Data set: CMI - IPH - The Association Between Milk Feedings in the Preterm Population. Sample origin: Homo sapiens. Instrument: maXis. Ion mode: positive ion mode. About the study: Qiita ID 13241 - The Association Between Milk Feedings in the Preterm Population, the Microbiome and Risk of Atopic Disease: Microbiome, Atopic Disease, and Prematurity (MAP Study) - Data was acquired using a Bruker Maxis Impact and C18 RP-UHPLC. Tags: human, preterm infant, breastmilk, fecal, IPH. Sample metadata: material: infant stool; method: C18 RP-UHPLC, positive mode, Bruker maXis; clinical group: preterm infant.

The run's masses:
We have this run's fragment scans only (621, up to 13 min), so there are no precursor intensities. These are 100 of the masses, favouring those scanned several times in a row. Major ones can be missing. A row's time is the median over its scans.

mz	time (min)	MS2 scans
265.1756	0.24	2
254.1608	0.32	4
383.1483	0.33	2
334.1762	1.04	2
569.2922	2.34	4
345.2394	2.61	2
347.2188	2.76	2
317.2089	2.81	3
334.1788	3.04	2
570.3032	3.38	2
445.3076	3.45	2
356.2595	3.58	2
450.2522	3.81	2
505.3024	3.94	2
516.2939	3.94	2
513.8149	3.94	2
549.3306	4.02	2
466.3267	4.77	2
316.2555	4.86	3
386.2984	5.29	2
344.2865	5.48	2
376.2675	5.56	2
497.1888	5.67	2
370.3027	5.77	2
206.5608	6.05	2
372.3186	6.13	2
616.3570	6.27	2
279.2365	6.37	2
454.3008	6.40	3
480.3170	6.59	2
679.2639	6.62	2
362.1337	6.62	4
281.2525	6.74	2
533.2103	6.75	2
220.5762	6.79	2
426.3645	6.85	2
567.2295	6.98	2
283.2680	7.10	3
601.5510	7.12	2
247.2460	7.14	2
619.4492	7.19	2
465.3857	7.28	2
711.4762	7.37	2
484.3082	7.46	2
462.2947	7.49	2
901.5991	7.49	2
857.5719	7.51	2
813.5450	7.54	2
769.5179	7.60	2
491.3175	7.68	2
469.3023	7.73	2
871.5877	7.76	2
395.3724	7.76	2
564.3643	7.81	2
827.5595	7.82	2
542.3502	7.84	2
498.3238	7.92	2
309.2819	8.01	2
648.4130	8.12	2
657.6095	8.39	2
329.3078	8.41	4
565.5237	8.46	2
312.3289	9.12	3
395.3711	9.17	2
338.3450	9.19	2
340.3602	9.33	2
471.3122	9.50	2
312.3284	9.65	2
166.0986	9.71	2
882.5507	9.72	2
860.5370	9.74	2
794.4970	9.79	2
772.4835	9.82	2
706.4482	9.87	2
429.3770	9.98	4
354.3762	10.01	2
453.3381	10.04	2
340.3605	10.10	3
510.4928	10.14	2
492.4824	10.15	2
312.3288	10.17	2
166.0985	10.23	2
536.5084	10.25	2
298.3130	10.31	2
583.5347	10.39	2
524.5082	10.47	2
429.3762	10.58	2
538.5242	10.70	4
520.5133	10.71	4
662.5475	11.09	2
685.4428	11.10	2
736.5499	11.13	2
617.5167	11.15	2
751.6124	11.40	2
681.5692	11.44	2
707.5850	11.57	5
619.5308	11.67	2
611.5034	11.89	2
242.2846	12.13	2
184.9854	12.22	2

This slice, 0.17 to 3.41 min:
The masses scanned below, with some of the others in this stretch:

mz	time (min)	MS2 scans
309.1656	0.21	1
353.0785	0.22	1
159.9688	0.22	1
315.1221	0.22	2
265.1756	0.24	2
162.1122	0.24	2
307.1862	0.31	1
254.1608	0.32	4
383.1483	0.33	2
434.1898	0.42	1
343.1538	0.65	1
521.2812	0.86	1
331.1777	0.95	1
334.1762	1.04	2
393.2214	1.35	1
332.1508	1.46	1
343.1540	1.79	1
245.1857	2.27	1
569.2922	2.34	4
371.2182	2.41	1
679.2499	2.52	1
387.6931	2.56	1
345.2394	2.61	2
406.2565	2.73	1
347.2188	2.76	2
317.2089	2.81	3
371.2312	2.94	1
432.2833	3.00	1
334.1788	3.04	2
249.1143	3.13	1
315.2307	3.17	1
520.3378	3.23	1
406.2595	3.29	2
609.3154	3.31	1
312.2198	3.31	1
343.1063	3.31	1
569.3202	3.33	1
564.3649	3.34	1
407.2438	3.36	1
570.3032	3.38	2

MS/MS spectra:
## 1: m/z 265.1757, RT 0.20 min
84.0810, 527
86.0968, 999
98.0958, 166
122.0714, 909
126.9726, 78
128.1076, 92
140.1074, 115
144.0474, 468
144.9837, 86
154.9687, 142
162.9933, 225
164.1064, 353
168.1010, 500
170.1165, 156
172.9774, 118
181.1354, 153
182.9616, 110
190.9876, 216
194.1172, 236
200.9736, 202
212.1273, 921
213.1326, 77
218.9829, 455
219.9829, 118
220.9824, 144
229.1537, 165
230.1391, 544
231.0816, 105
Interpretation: Best ion formula, uncertain: C11H25N2O5+. This scan alone may not settle the call.

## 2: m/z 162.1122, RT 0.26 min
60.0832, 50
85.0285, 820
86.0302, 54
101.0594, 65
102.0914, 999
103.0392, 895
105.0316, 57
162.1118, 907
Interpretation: Precursor loses C3H9N to 103.0392, C2H4O2 to 102.0914. Formula candidates: C7H16NO3+ 0.82. If C7H16NO3+: assigned ions: 103.0392 C4H7O3+, 102.0914 C5H12NO+, 101.0594 C5H9O2+, 85.0285 C4H5O2+.

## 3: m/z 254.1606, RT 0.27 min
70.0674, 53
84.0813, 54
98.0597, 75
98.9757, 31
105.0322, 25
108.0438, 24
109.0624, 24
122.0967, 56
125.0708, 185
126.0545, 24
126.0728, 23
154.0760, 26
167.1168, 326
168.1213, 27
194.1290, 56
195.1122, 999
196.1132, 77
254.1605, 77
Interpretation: [M+H]+ of C11H19N5O2; a weak lead is Verpacamide A, NC(N)=NCCCC1NC(=O)C2CCCN2C1=O or something close to it. Estimated probability 0.68. Likely class: Carboxylic acids and derivatives.
Assigned peaks: 84.0813 C5H10N+ (C6H10N4O2 lost); 122.0967 C8H12N+ (C3H8N4O2 lost); 167.1168 C7H13N5+•; 194.1290 C10H16N3O+ (CH4N2O lost); 195.1122 C8H13N5O+•; 254.1605 C11H20N5O2+ (precursor)

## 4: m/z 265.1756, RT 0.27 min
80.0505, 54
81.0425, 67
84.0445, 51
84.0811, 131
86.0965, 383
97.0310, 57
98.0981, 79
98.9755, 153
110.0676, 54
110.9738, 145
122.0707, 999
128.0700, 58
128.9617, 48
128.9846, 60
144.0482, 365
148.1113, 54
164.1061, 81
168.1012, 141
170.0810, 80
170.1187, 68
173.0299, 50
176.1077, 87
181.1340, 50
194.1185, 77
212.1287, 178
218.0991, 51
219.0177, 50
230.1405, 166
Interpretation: Best ion formula, uncertain: C11H25N2O5+. Some main peaks are unassigned, so the spectrum may be mixed.

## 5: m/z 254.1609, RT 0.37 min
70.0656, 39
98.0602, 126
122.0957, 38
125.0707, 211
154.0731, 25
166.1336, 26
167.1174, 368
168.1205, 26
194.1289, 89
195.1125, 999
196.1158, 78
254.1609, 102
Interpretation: [M+H]+ of C11H19N5O2; a weak lead is Verpacamide A, NC(N)=NCCCC1NC(=O)C2CCCN2C1=O or something close to it. Estimated probability 0.68. Likely class: Carboxylic acids and derivatives.
Assigned peaks: 98.0602 C5H8NO+ (C6H12N4O lost); 167.1174 C7H13N5+•; 194.1289 C10H16N3O+ (CH4N2O lost); 195.1125 C8H13N5O+•; 254.1609 C11H20N5O2+ (precursor)

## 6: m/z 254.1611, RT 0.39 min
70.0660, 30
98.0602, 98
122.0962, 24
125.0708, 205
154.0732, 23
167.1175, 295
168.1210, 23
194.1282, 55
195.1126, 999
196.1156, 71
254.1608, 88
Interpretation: [M+H]+ of C11H19N5O2; a weak lead is Verpacamide A, NC(N)=NCCCC1NC(=O)C2CCCN2C1=O or something close to it. Estimated probability 0.68. Likely class: Carboxylic acids and derivatives.
Assigned peaks: 98.0602 C5H8NO+ (C6H12N4O lost); 167.1175 C7H13N5+•; 195.1126 C8H13N5O+•; 254.1608 C11H20N5O2+ (precursor)

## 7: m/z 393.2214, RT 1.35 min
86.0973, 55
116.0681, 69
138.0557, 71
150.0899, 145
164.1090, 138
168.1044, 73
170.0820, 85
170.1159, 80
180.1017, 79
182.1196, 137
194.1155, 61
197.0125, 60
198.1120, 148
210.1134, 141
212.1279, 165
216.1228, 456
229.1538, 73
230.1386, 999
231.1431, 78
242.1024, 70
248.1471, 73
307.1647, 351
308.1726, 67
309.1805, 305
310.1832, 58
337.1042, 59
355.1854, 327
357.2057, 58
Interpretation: Low-mass fragments fit 164.1090 C10H14NO+, 86.0973 C5H12N+.

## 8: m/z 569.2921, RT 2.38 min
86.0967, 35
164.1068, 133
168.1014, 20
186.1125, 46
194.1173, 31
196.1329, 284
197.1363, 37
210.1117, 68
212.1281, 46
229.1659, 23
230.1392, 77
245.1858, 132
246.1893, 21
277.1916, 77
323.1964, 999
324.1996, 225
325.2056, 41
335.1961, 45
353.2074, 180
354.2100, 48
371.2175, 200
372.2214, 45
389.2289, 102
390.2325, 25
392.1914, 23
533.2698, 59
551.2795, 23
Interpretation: Precursor loses C6H12O6 to 389.2289, C12H20O10 to 245.1858.

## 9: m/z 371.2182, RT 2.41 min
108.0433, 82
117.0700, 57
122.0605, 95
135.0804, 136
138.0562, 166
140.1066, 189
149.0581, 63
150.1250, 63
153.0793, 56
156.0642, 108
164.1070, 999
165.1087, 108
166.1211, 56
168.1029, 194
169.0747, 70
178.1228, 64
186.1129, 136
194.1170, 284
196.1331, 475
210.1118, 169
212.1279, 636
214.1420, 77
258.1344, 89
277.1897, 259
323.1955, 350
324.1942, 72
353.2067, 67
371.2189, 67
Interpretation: Best ion formula, uncertain: C18H31N2O6+. Estimated probability 0.78.
Assigned peaks: 117.0700 C9H9+; 122.0605 C7H8NO+; 135.0804 C9H11O+; 138.0562 C7H8NO2+; 164.1070 C10H14NO+; 168.1029 C9H14NO2+; 178.1228 C11H16NO+ (C7H15NO5 lost); 186.1129 C9H16NO3+ (C9H15NO3 lost); 258.1344 C12H20NO5+ (C6H11NO lost); 371.2189 C18H31N2O6+ (precursor)

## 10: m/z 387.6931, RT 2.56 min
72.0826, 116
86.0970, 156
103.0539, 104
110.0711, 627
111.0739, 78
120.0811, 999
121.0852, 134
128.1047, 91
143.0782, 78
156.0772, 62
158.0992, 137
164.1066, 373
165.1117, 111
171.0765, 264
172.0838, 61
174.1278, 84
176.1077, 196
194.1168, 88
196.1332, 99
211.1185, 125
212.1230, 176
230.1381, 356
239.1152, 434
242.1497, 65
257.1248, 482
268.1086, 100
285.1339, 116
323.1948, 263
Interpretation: Low-mass fragments fit 156.0772 C6H10N3O2+, 120.0811 C8H10N+, 86.0970 C5H12N+. Often a marker: 120.0811 (phenylalanine immonium), 86.0970 (leucine or isoleucine immonium); isomers are possible.

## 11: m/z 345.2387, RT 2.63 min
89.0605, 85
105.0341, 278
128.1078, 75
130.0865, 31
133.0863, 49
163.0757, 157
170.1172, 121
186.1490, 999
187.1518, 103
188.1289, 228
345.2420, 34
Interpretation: C17H33N2O5+; most likely C17H32N2O5 as [M+H]+. No structure assigned. Estimated probability 0.87. Likely class: Carboxylic acids and derivatives.
Assigned peaks: 105.0341 C7H5O+; 128.1078 C7H14NO+; 163.0757 C10H11O2+; 186.1490 C10H20NO2+ (C7H13NO3 lost); 188.1289 C9H18NO3+ (C8H15NO2 lost); 345.2420 C17H33N2O5+ (precursor)

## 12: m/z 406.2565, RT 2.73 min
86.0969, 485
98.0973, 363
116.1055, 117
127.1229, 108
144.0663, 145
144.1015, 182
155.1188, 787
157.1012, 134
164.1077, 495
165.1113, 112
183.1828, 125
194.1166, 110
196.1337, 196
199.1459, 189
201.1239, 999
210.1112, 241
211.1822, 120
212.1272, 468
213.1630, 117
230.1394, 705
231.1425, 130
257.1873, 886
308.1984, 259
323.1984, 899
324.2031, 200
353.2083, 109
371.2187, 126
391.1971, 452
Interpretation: Low-mass fragments fit 144.0663 C6H10NO3+, 127.1229 C7H15N2+, 98.0973 C6H12N+, 86.0969 C5H12N+. Often a marker: 86.0969 (leucine or isoleucine immonium); isomers are possible.

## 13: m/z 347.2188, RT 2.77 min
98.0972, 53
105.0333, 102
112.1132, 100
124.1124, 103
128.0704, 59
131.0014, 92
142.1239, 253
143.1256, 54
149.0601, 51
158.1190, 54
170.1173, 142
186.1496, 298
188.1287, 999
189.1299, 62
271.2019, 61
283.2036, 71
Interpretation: C16H31N2O6+; most likely C16H30N2O6 as [M+H]+. No structure assigned. Estimated probability 0.88. Likely class: Carboxylic acids and derivatives.
Assigned peaks: 98.0972 C6H12N+; 105.0333 C7H5O+; 112.1132 C7H14N+; 124.1124 C8H14N+; 142.1239 C8H16NO+; 149.0601 C9H9O2+; 158.1190 C8H16NO2+ (C8H15NO4 lost); 186.1496 C10H20NO2+ (C6H11NO4 lost); 188.1287 C9H18NO3+ (C7H13NO3 lost); 271.2019 C14H27N2O3+ (C2H4O3 lost); 283.2036 C15H27N2O3+ (CH2O2 + H2O lost)

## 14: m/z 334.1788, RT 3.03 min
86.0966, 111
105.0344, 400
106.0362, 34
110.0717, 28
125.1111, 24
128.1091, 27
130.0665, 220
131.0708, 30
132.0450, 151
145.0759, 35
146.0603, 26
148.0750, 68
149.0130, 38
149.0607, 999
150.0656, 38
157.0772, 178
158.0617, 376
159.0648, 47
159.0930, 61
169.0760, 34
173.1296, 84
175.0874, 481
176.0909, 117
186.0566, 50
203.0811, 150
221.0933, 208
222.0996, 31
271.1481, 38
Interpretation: Low-mass fragments fit 157.0772 C10H9N2+, 130.0665 C9H8N+, 86.0966 C5H12N+. Often a marker: 130.0665 (indole methylene); isomers are possible.

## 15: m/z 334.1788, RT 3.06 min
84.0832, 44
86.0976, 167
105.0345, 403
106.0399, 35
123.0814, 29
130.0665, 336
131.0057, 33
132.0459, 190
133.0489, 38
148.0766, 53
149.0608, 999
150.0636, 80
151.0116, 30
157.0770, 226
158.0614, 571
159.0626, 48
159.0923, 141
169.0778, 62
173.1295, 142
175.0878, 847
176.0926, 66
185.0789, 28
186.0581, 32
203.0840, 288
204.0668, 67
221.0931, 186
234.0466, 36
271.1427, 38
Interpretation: Low-mass fragments fit 159.0923 C10H11N2+, 157.0770 C10H9N2+, 130.0665 C9H8N+, 86.0976 C5H12N+. Often a marker: 130.0665 (indole methylene), 86.0976 (leucine or isoleucine immonium); isomers are possible.

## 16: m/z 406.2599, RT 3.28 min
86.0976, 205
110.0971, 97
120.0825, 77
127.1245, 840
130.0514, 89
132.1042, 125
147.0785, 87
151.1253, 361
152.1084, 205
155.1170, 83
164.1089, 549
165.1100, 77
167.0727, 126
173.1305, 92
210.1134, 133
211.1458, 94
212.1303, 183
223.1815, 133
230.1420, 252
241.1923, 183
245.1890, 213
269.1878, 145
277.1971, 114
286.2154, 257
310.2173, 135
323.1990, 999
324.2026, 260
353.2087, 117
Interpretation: Low-mass fragments fit 164.1089 C10H14NO+, 130.0514 C5H8NO3+, 127.1245 C7H15N2+, 120.0825 C8H10N+, 110.0971 C7H12N+, 86.0976 C5H12N+. Often a marker: 86.0976 (leucine or isoleucine immonium); isomers are possible.

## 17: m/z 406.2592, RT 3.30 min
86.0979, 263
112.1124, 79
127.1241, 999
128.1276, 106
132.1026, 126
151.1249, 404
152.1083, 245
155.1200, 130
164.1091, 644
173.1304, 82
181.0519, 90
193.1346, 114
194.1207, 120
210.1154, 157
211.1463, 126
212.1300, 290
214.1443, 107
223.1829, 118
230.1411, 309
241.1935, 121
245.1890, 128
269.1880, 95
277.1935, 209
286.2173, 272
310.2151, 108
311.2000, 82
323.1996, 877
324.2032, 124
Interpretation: Low-mass fragments fit 164.1091 C10H14NO+, 155.1200 C8H15N2O+, 151.1249 C9H15N2+, 127.1241 C7H15N2+, 112.1124 C7H14N+, 86.0979 C5H12N+. Often a marker: 86.0979 (leucine or isoleucine immonium); isomers are possible.

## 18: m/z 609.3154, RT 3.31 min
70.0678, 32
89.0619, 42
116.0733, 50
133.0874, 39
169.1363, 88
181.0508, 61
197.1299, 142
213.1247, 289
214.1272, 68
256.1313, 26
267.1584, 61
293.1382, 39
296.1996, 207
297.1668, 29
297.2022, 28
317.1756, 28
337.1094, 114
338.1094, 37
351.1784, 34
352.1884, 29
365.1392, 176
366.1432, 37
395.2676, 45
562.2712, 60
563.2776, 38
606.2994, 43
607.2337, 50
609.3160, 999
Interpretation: Precursor loses C2H6O to 563.2776. Low-mass fragments fit 133.0874 C6H13O3+.

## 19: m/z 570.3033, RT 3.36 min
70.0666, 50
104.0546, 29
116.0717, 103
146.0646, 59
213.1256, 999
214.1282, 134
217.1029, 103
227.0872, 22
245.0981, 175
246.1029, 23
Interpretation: Low-mass fragments fit 116.0717 C5H10NO2+, 70.0666 C4H8N+.

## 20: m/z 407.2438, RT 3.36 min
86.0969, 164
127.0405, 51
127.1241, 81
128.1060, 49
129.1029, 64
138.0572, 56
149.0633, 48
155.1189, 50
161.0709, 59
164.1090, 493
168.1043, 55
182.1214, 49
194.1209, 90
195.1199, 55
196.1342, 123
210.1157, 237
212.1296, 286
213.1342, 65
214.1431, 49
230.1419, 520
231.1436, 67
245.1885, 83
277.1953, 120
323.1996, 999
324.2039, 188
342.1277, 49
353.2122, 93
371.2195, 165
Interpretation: Low-mass fragments fit 164.1090 C10H14NO+, 127.1241 C7H15N2+, 127.0405 C6H7O3+, 86.0969 C5H12N+. Often a marker: 86.0969 (leucine or isoleucine immonium); isomers are possible.

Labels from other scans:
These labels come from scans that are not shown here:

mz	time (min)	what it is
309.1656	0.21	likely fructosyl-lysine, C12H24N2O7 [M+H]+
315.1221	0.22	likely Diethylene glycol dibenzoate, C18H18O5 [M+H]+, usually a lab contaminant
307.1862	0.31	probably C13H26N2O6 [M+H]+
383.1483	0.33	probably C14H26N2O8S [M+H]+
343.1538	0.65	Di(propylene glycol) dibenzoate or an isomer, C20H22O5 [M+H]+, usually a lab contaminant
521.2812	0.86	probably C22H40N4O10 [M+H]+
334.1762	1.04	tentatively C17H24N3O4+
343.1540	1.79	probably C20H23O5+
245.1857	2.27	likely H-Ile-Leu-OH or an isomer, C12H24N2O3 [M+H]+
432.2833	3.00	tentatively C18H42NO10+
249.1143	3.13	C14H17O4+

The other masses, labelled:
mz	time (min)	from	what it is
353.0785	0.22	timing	probably [M+K]+ of the molecule that gives 315.1221 (likely Diethylene glycol dibenzoate), usually a lab contaminant
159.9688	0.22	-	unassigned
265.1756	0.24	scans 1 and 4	tentatively C11H25N2O5+
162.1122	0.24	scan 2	unassigned
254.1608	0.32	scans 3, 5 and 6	tentatively Verpacamide A or an isomer, C11H19N5O2 [M+H]+
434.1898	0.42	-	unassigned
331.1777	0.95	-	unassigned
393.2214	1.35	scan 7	unassigned
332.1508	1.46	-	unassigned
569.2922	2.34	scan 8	unassigned
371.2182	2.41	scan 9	tentatively C18H31N2O6+
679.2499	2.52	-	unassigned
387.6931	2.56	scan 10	unassigned
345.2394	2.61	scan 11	probably C17H32N2O5 [M+H]+
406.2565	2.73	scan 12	unassigned
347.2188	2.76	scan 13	probably C16H30N2O6 [M+H]+
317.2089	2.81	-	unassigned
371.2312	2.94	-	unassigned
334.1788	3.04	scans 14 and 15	unassigned
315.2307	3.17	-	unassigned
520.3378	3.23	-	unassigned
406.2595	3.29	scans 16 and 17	unassigned
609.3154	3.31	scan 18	unassigned
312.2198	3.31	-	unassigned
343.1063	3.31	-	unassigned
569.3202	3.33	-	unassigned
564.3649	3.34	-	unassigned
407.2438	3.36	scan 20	unassigned
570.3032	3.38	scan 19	unassigned

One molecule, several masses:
- At 0.22 min, 2 masses probably come from one molecule, likely Diethylene glycol dibenzoate (C18H18O5), usually a lab contaminant: 315.1221 [M+H]+ and 353.0785 [M+K]+.